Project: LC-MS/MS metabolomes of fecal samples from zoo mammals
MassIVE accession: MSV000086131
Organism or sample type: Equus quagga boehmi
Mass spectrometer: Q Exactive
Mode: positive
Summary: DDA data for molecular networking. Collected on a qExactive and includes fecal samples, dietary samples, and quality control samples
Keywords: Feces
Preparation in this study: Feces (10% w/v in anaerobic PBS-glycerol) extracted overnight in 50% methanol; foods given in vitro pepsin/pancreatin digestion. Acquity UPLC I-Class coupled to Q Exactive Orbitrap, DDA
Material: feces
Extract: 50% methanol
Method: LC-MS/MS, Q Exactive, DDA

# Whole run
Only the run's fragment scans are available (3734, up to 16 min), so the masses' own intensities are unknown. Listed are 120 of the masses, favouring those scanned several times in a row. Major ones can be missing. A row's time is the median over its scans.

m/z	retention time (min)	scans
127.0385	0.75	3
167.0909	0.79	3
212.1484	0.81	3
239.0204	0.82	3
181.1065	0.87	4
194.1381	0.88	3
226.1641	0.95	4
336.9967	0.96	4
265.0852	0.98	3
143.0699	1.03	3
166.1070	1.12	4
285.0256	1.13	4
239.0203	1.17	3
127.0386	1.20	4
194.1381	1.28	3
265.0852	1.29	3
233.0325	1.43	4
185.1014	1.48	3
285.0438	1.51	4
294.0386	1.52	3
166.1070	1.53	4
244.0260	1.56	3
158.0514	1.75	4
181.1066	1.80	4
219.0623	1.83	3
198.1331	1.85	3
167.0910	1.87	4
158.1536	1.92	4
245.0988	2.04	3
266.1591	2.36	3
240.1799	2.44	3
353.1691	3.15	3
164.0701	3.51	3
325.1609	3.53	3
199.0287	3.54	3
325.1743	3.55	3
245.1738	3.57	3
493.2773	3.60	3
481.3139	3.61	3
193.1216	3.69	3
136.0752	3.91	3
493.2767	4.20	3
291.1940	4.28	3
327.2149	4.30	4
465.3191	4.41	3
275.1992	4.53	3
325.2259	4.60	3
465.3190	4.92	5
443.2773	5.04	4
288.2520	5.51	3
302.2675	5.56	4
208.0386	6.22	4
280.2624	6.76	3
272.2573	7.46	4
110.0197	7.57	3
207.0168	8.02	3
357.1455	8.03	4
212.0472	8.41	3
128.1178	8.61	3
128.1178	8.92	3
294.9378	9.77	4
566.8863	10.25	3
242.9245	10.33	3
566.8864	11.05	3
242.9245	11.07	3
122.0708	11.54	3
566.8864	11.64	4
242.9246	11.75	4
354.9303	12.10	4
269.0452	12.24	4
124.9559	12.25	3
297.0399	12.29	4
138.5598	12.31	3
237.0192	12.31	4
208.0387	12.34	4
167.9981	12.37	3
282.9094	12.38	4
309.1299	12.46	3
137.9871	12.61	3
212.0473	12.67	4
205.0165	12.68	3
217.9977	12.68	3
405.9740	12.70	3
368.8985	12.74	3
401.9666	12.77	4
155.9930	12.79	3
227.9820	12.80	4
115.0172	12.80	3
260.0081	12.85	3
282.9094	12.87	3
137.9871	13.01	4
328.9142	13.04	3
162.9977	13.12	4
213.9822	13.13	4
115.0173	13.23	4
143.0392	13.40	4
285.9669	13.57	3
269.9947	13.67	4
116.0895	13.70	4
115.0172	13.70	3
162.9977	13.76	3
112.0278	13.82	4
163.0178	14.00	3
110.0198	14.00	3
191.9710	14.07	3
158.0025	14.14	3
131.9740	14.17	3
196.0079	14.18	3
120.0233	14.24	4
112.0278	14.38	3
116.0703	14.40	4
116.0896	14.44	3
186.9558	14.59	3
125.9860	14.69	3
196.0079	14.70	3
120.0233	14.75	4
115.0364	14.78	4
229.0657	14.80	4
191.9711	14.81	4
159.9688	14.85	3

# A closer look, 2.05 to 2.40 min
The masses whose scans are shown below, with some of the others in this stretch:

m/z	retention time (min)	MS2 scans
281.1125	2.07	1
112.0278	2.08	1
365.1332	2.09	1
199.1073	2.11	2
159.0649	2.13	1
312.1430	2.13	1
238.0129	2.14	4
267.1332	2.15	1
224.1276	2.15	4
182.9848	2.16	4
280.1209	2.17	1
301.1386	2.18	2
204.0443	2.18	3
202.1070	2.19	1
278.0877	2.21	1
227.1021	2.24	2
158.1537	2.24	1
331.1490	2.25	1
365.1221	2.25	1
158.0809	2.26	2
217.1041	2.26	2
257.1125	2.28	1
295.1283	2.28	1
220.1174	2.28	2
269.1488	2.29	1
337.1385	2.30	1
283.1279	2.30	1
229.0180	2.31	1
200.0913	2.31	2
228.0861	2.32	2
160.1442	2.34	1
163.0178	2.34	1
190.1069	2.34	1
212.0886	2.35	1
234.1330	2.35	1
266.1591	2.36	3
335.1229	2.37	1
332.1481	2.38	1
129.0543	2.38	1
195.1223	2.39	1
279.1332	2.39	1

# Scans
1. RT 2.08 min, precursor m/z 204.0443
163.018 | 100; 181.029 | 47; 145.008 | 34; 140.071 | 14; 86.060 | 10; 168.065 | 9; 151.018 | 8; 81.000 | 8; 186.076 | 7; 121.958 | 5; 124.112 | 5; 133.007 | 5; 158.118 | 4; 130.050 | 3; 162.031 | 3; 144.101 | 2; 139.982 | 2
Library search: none. No confident formula. Low-mass fragments fit 86.060 C4H8NO+.

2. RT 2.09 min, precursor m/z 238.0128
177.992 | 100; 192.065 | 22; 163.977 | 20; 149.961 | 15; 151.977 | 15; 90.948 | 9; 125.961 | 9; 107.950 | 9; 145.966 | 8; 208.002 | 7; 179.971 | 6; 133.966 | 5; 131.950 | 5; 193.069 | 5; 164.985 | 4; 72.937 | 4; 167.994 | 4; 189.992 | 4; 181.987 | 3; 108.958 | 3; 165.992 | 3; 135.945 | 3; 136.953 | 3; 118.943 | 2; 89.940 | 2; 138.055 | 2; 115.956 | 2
Likely inorganic or metal-containing ion.

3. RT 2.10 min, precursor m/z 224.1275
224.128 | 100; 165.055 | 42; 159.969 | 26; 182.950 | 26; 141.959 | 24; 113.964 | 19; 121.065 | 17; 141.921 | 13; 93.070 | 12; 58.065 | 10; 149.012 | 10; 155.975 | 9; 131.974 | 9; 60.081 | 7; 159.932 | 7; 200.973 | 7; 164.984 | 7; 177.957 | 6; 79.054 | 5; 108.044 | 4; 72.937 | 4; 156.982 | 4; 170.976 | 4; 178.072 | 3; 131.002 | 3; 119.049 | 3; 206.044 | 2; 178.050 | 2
Tentative composition C12H18NO3+. This scan alone may not settle the call.

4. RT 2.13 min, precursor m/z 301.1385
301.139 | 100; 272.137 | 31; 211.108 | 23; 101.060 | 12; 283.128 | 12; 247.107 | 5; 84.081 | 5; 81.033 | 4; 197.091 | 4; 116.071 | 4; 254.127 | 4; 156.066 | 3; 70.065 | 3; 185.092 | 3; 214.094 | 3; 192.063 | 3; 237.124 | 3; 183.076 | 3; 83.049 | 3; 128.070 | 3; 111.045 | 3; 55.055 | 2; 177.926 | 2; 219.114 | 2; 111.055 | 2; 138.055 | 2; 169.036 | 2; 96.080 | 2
Ion C13H21N2O6+, likely [M+H]+ of C13H20N2O6; structure open.
Assigned peaks:
- 301.139: C13H21N2O6+ (precursor)
- 283.128: C13H19N2O5+ (H2O lost)
- 272.137: C12H20N2O5+•
- 247.107: C13H15N2O3+ (3 H2O lost)
- 237.124: C12H17N2O3+ (CH2O2 + H2O lost)
- 219.114: C12H15N2O2+
- 211.108: C10H15N2O3+ (C3H6O3 lost)
- 197.091: C9H13N2O3+
- 185.092: C8H13N2O3+
- 183.076: C8H11N2O3+
- 156.066: C7H10NO3+
- 138.055: C7H8NO2+
- 128.070: C6H10NO2+
- 116.071: C5H10NO2+
- 111.055: C5H7N2O+
- 111.045: C6H7O2+
- 101.060: C5H9O2+
- 96.080: C6H10N+
- 84.081: C5H10N+
- 83.049: C5H7O+
- 81.033: C5H5O+
- 70.065: C4H8N+
- 55.055: C4H7+

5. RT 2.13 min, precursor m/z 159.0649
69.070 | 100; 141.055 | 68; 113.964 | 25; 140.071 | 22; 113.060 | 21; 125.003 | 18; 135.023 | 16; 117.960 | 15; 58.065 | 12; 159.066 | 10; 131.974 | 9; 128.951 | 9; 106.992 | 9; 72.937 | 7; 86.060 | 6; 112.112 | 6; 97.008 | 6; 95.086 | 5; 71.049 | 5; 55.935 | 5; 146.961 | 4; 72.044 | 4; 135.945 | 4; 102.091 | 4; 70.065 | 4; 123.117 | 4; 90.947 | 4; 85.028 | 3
Ion C7H11O4+, likely [M+H]+ of C7H10O4; structure open.
Assigned peaks:
- 159.066: C7H11O4+ (precursor)
- 141.055: C7H9O3+ (H2O lost)
- 113.060: C6H9O2+ (CH2O2 lost)
- 71.049: C4H7O+ (C3H4O3 lost)
- 69.070: C5H9+ (C2H2O4 lost)

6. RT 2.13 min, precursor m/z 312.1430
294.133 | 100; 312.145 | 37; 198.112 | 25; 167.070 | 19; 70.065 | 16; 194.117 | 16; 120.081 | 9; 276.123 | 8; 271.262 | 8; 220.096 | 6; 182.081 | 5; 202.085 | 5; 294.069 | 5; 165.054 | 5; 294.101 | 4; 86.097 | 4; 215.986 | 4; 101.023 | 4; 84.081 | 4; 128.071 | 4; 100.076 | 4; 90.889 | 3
Level 4: C15H21NO6 | [M+H]+.
Assigned peaks:
- 312.145: C15H22NO6+ (precursor)
- 294.133: C15H20NO5+ (H2O lost)
- 276.123: C15H18NO4+ (2 H2O lost)
- 220.096: C12H14NO3+ (C3H8O3 lost)
- 202.085: C12H12NO2+
- 198.112: C10H16NO3+
- 194.117: C11H16NO2+
- 182.081: C9H12NO3+
- 167.070: C9H11O3+
- 165.054: C9H9O3+
- 128.071: C6H10NO2+
- 120.081: C8H10N+
- 101.023: C4H5O3+
- 100.076: C5H10NO+
- 86.097: C5H12N+
- 84.081: C5H10N+
- 70.065: C4H8N+

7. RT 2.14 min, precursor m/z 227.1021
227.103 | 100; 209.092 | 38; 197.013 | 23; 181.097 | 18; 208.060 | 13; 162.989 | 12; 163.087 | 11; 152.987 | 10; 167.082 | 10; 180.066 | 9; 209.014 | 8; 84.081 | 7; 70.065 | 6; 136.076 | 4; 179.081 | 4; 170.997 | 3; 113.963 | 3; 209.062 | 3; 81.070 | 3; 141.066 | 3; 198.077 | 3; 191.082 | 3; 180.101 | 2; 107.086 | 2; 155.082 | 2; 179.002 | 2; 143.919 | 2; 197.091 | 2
Composition C10H15N2O4+; not identified further.
Structure candidates for C10H14N2O4 [M+H]+, most likely first:
- 0.05 O=C(O)CCC1=NCC(CCC(=O)O)=NC1
- 0.05 Cyclo(Pro-Glu), O=C(O)CCC1NC(=O)C2CCCN2C1=O
- 0.90 other
Assigned peaks:
- 227.103: C10H15N2O4+ (precursor)
- 209.092: C10H13N2O3+ (H2O lost)
- 198.077: C9H12NO4+ (CH3N lost)
- 197.091: C9H13N2O3+ (CH2O lost)
- 191.082: C10H11N2O2+ (2 H2O lost)
- 181.097: C9H13N2O2+ (CH2O2 lost)
- 180.066: C9H10NO3+ (CH5NO lost)
- 179.081: C9H11N2O2+ (CH4O2 lost)
- 167.082: C8H11N2O2+ (C2H4O2 lost)
- 163.087: C9H11N2O+ (CH2O2 + H2O lost)
- 155.082: C7H11N2O2+ (C3H4O2 lost)
- 141.066: C6H9N2O2+ (C4H6O2 lost)
- 136.076: C8H10NO+ (C2H5NO3 lost)
- 107.086: C8H11+
- 84.081: C5H10N+
- 81.070: C6H9+
- 70.065: C4H8N+

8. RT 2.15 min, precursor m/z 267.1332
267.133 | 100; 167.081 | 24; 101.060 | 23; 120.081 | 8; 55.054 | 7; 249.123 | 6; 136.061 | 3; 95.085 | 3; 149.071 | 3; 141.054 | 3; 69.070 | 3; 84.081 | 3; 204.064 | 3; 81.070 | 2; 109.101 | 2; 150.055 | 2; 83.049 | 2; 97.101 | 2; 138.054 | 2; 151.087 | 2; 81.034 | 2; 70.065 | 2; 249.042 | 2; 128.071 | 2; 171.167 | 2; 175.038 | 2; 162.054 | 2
Ion C13H19N2O4+, likely [M+H]+ of C13H18N2O4; structure open.
Assigned peaks:
- 267.133: C13H19N2O4+ (precursor)
- 249.123: C13H17N2O3+ (H2O lost)
- 167.081: C8H11N2O2+
- 162.054: C9H8NO2+
- 151.087: C8H11N2O+
- 150.055: C8H8NO2+
- 149.071: C8H9N2O+
- 141.054: C7H9O3+
- 138.054: C7H8NO2+
- 128.071: C6H10NO2+
- 120.081: C8H10N+
- 109.101: C8H13+
- 101.060: C5H9O2+
- 97.101: C7H13+
- 95.085: C7H11+
- 84.081: C5H10N+
- 83.049: C5H7O+
- 81.070: C6H9+
- 81.034: C5H5O+
- 70.065: C4H8N+
- 69.070: C5H9+
- 55.054: C4H7+

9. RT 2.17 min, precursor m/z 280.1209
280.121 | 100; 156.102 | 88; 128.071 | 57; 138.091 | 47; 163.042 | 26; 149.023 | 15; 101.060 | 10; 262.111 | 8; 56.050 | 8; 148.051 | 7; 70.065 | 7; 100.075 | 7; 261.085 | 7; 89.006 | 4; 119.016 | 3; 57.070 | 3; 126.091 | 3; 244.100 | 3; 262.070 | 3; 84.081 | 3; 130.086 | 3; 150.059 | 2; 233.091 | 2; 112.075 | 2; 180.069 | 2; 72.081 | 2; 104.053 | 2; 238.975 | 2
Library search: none. Ranked ion formulas (unconfirmed): C11H22NO5S+, score 0.79. Top candidate: [M+H]+ of C11H21NO5S. Assuming C11H22NO5S+: assigned ions: 262.111 C11H20NO4S+, 163.042 C6H11O3S+, 156.102 C8H14NO2+, 149.023 C8H5O3+, 138.091 C8H12NO+, 128.071 C6H10NO2+, 101.060 C5H9O2+, 100.075 C5H10NO+, 89.006 C3H5OS+, 70.065 C4H8N+, 56.050 C3H6N+.

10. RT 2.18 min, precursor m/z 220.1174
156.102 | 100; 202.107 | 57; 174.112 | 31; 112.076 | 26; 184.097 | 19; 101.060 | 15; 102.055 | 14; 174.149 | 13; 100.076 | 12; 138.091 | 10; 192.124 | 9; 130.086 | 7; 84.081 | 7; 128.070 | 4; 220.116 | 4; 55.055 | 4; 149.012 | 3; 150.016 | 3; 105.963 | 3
Ion C9H18NO5+, likely [M+H]+ of C9H17NO5; structure open.
Assigned peaks:
- 220.116: C9H18NO5+ (precursor)
- 202.107: C9H16NO4+ (H2O lost)
- 192.124: C8H18NO4+ (CO lost)
- 184.097: C9H14NO3+ (2 H2O lost)
- 174.112: C8H16NO3+ (CH2O2 lost)
- 156.102: C8H14NO2+ (CH2O2 + H2O lost)
- 138.091: C8H12NO+
- 130.086: C6H12NO2+ (C3H6O3 lost)
- 128.070: C6H10NO2+ (C3H8O3 lost)
- 112.076: C6H10NO+
- 102.055: C4H8NO2+
- 101.060: C5H9O2+
- 100.076: C5H10NO+
- 84.081: C5H10N+

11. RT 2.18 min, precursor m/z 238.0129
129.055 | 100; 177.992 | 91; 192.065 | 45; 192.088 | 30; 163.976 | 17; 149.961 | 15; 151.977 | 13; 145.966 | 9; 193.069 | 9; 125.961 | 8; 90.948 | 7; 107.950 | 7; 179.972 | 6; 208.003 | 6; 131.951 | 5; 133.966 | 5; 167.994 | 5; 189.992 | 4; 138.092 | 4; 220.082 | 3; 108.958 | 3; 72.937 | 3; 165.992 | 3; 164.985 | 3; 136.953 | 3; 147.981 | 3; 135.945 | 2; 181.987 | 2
Likely inorganic or metal-containing ion.

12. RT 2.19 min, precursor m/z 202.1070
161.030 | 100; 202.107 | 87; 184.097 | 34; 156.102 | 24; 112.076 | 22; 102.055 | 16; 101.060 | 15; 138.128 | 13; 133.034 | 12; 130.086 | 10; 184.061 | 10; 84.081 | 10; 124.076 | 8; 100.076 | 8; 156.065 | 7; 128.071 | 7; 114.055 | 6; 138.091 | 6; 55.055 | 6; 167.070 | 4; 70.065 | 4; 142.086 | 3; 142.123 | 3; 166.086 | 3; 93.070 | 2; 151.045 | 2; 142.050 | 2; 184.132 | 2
Tentative composition C9H16NO4+.

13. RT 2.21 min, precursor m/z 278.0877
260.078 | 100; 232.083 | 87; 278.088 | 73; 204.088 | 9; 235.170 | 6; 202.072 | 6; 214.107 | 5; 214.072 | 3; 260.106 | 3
Tentative composition C11H12N5O4+.
Assigned peaks:
- 278.088: C11H12N5O4+ (precursor)
- 260.078: C11H10N5O3+ (H2O lost)
- 232.083: C10H10N5O2+ (CH2O2 lost)
- 204.088: C9H10N5O+ (C2H2O3 lost)
- 202.072: C9H8N5O+ (C2H4O3 lost)

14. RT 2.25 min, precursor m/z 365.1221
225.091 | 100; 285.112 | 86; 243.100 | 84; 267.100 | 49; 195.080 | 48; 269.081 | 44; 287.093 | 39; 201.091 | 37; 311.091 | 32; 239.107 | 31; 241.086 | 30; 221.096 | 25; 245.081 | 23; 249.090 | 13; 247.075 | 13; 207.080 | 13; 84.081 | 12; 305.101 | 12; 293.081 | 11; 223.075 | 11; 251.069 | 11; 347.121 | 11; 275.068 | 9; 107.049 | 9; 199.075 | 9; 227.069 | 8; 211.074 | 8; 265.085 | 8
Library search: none. No confident formula. Mass differences fit 3 H2O to 311.091, C2H4O2 to 305.101. Low-mass fragments fit 107.049 C7H7O+, 84.081 C5H10N+.

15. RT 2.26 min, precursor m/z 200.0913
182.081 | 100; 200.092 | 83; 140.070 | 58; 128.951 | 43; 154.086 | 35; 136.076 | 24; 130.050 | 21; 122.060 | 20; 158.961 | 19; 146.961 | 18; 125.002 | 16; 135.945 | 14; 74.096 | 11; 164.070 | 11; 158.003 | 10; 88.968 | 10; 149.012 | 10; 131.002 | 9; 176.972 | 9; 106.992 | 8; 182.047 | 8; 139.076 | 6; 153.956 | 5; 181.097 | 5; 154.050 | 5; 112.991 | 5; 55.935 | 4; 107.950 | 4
Composition C9H14NO4+; not identified further.
Assigned peaks:
- 200.092: C9H14NO4+ (precursor)
- 182.081: C9H12NO3+ (H2O lost)
- 164.070: C9H10NO2+ (2 H2O lost)
- 154.086: C8H12NO2+ (CH2O2 lost)
- 154.050: C7H8NO3+ (C2H6O lost)
- 140.070: C7H10NO2+ (C2H4O2 lost)
- 139.076: C8H11O2+ (CH3NO2 lost)
- 136.076: C8H10NO+ (CH2O2 + H2O lost)
- 130.050: C5H8NO3+ (C4H6O lost)
- 122.060: C7H8NO+ (C2H6O3 lost)

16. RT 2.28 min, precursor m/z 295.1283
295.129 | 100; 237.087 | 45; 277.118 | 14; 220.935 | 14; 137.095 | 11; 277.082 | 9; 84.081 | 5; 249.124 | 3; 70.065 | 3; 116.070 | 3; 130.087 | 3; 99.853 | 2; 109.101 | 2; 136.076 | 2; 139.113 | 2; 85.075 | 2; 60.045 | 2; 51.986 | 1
Tentative composition C14H19N2O5+. Class: Carboxylic acids and derivatives.
Assigned peaks:
- 295.129: C14H19N2O5+ (precursor)
- 277.118: C14H17N2O4+ (H2O lost)
- 249.124: C13H17N2O3+ (CH2O2 lost)
- 237.087: C11H13N2O4+ (C3H6O lost)
- 139.113: C9H15O+
- 136.076: C8H10NO+
- 130.087: C6H12NO2+
- 116.070: C5H10NO2+
- 109.101: C8H13+
- 85.075: C4H9N2+
- 84.081: C5H10N+
- 70.065: C4H8N+

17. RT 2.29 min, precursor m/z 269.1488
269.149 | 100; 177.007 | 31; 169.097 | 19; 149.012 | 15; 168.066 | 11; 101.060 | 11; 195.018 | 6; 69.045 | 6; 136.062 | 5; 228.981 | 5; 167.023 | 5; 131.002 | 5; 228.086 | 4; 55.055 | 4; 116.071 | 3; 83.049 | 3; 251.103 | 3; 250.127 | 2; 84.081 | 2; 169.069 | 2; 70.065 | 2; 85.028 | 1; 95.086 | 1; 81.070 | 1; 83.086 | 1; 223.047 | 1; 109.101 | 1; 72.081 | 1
Tentative composition C13H21N2O4+. This spectrum alone may not be enough to confirm it.

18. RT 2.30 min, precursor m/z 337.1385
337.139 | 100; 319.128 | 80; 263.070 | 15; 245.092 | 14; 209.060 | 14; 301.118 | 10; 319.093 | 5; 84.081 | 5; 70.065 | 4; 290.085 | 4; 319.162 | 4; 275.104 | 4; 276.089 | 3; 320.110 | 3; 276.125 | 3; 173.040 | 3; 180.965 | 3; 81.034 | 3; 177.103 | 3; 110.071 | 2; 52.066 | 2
Tentative composition C16H21N2O6+.
Structure candidates for C16H20N2O6 [M+H]+, most likely first:
- 0.06 CN1C(O)CCC(n2cc3c(OCC(=O)O)cccc3c2O)C1O
- 0.05 O=C1OCCN(CCO)c2cc3c(cc21)N(CCO)CCOC3=O
- 0.89 other
Assigned peaks:
- 337.139: C16H21N2O6+ (precursor)
- 319.128: C16H19N2O5+ (H2O lost)
- 301.118: C16H17N2O4+ (2 H2O lost)
- 245.092: C13H13N2O3+ (C3H8O3 lost)
- 209.060: C14H9O2+
- 84.081: C5H10N+
- 70.065: C4H8N+

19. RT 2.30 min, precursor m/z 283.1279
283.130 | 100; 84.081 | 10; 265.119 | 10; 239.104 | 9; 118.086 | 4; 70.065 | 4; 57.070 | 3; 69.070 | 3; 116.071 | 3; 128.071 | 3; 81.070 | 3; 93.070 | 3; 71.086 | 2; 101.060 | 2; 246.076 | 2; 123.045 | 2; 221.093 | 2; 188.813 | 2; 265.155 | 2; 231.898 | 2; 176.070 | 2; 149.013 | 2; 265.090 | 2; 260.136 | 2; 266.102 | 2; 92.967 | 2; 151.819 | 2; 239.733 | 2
Ion C13H19N2O5+, likely [M+H]+ of C13H18N2O5; structure open.
Assigned peaks:
- 283.130: C13H19N2O5+ (precursor)
- 266.102: C13H16NO5+ (NH3 lost)
- 239.104: C11H15N2O4+ (C2H4O lost)
- 176.070: C10H10NO2+
- 128.071: C6H10NO2+
- 118.086: C5H12NO2+
- 116.071: C5H10NO2+
- 101.060: C5H9O2+
- 93.070: C7H9+
- 84.081: C5H10N+
- 81.070: C6H9+
- 71.086: C5H11+
- 70.065: C4H8N+
- 69.070: C5H9+
- 57.070: C4H9+

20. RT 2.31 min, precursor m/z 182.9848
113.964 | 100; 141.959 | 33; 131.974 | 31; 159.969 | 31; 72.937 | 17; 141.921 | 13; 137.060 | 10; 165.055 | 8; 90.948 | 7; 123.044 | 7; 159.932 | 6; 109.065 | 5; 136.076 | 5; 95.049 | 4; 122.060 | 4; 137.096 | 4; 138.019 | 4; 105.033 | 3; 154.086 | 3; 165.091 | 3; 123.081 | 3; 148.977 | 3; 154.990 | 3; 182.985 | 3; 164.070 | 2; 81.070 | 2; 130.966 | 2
Likely inorganic or metal-containing ion.

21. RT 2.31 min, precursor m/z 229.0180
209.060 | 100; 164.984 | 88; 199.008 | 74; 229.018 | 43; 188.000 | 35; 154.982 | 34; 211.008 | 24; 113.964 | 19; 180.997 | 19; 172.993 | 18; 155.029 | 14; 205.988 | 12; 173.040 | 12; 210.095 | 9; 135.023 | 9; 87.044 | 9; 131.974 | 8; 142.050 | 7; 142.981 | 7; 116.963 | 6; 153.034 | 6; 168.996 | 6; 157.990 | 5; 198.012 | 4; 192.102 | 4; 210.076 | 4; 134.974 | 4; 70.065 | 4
Reads as iron adduct ion (FeC5H17O4S+). This scan alone may not settle the call.

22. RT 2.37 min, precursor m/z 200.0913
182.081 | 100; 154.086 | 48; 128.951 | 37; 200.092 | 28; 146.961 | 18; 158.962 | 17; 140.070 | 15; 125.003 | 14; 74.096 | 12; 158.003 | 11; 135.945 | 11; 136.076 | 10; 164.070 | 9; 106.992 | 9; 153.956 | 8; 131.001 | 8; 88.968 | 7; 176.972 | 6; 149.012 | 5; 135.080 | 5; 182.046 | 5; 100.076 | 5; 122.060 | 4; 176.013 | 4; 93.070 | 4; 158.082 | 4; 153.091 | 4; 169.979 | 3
Composition C9H14NO4+; not identified further.
Assigned peaks:
- 200.092: C9H14NO4+ (precursor)
- 182.081: C9H12NO3+ (H2O lost)
- 164.070: C9H10NO2+ (2 H2O lost)
- 154.086: C8H12NO2+ (CH2O2 lost)
- 140.070: C7H10NO2+ (C2H4O2 lost)
- 136.076: C8H10NO+ (CH2O2 + H2O lost)
- 122.060: C7H8NO+ (C2H6O3 lost)
- 100.076: C5H10NO+
- 93.070: C7H9+

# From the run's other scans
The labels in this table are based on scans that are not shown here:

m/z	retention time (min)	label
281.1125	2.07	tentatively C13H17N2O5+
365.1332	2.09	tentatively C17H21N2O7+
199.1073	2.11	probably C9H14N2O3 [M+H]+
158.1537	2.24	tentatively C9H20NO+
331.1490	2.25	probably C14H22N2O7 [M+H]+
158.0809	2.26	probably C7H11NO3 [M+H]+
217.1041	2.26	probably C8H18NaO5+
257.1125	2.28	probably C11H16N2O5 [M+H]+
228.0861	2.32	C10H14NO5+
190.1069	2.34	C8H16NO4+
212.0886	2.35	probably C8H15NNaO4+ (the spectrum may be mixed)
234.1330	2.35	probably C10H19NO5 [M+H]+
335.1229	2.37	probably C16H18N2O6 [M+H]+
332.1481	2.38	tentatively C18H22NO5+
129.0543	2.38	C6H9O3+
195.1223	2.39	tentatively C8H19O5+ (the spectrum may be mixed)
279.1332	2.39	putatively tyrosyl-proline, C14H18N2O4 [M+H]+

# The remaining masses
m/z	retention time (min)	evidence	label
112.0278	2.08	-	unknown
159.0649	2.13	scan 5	probably C7H10O4 [M+H]+
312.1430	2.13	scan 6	probably C15H21NO6 [M+H]+
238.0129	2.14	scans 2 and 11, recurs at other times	probably an inorganic or metal-containing ion (perhaps background, or a peak's tail)
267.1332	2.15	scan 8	probably C13H18N2O4 [M+H]+
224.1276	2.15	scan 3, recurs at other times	tentatively C12H18NO3+ (perhaps background, or a peak's tail)
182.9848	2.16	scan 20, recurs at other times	probably an inorganic or metal-containing ion (perhaps background, or a peak's tail)
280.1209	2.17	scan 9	unknown
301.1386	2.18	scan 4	probably C13H20N2O6 [M+H]+
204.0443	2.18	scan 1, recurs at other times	unknown (perhaps background, or a peak's tail)
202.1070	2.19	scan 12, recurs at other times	tentatively C9H16NO4+ (perhaps background, or a peak's tail)
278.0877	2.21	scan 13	tentatively C11H12N5O4+
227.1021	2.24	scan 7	C10H15N2O4+
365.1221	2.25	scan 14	unknown
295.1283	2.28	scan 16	tentatively C14H19N2O5+
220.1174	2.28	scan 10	probably C9H17NO5 [M+H]+
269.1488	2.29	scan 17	tentatively C13H21N2O4+
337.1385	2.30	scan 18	tentatively C16H21N2O6+
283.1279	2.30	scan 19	probably C13H18N2O5 [M+H]+
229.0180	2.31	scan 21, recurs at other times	probably an iron adduct ion (perhaps background, or a peak's tail)
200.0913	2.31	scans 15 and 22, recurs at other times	C9H14NO4+ (perhaps background, or a peak's tail)
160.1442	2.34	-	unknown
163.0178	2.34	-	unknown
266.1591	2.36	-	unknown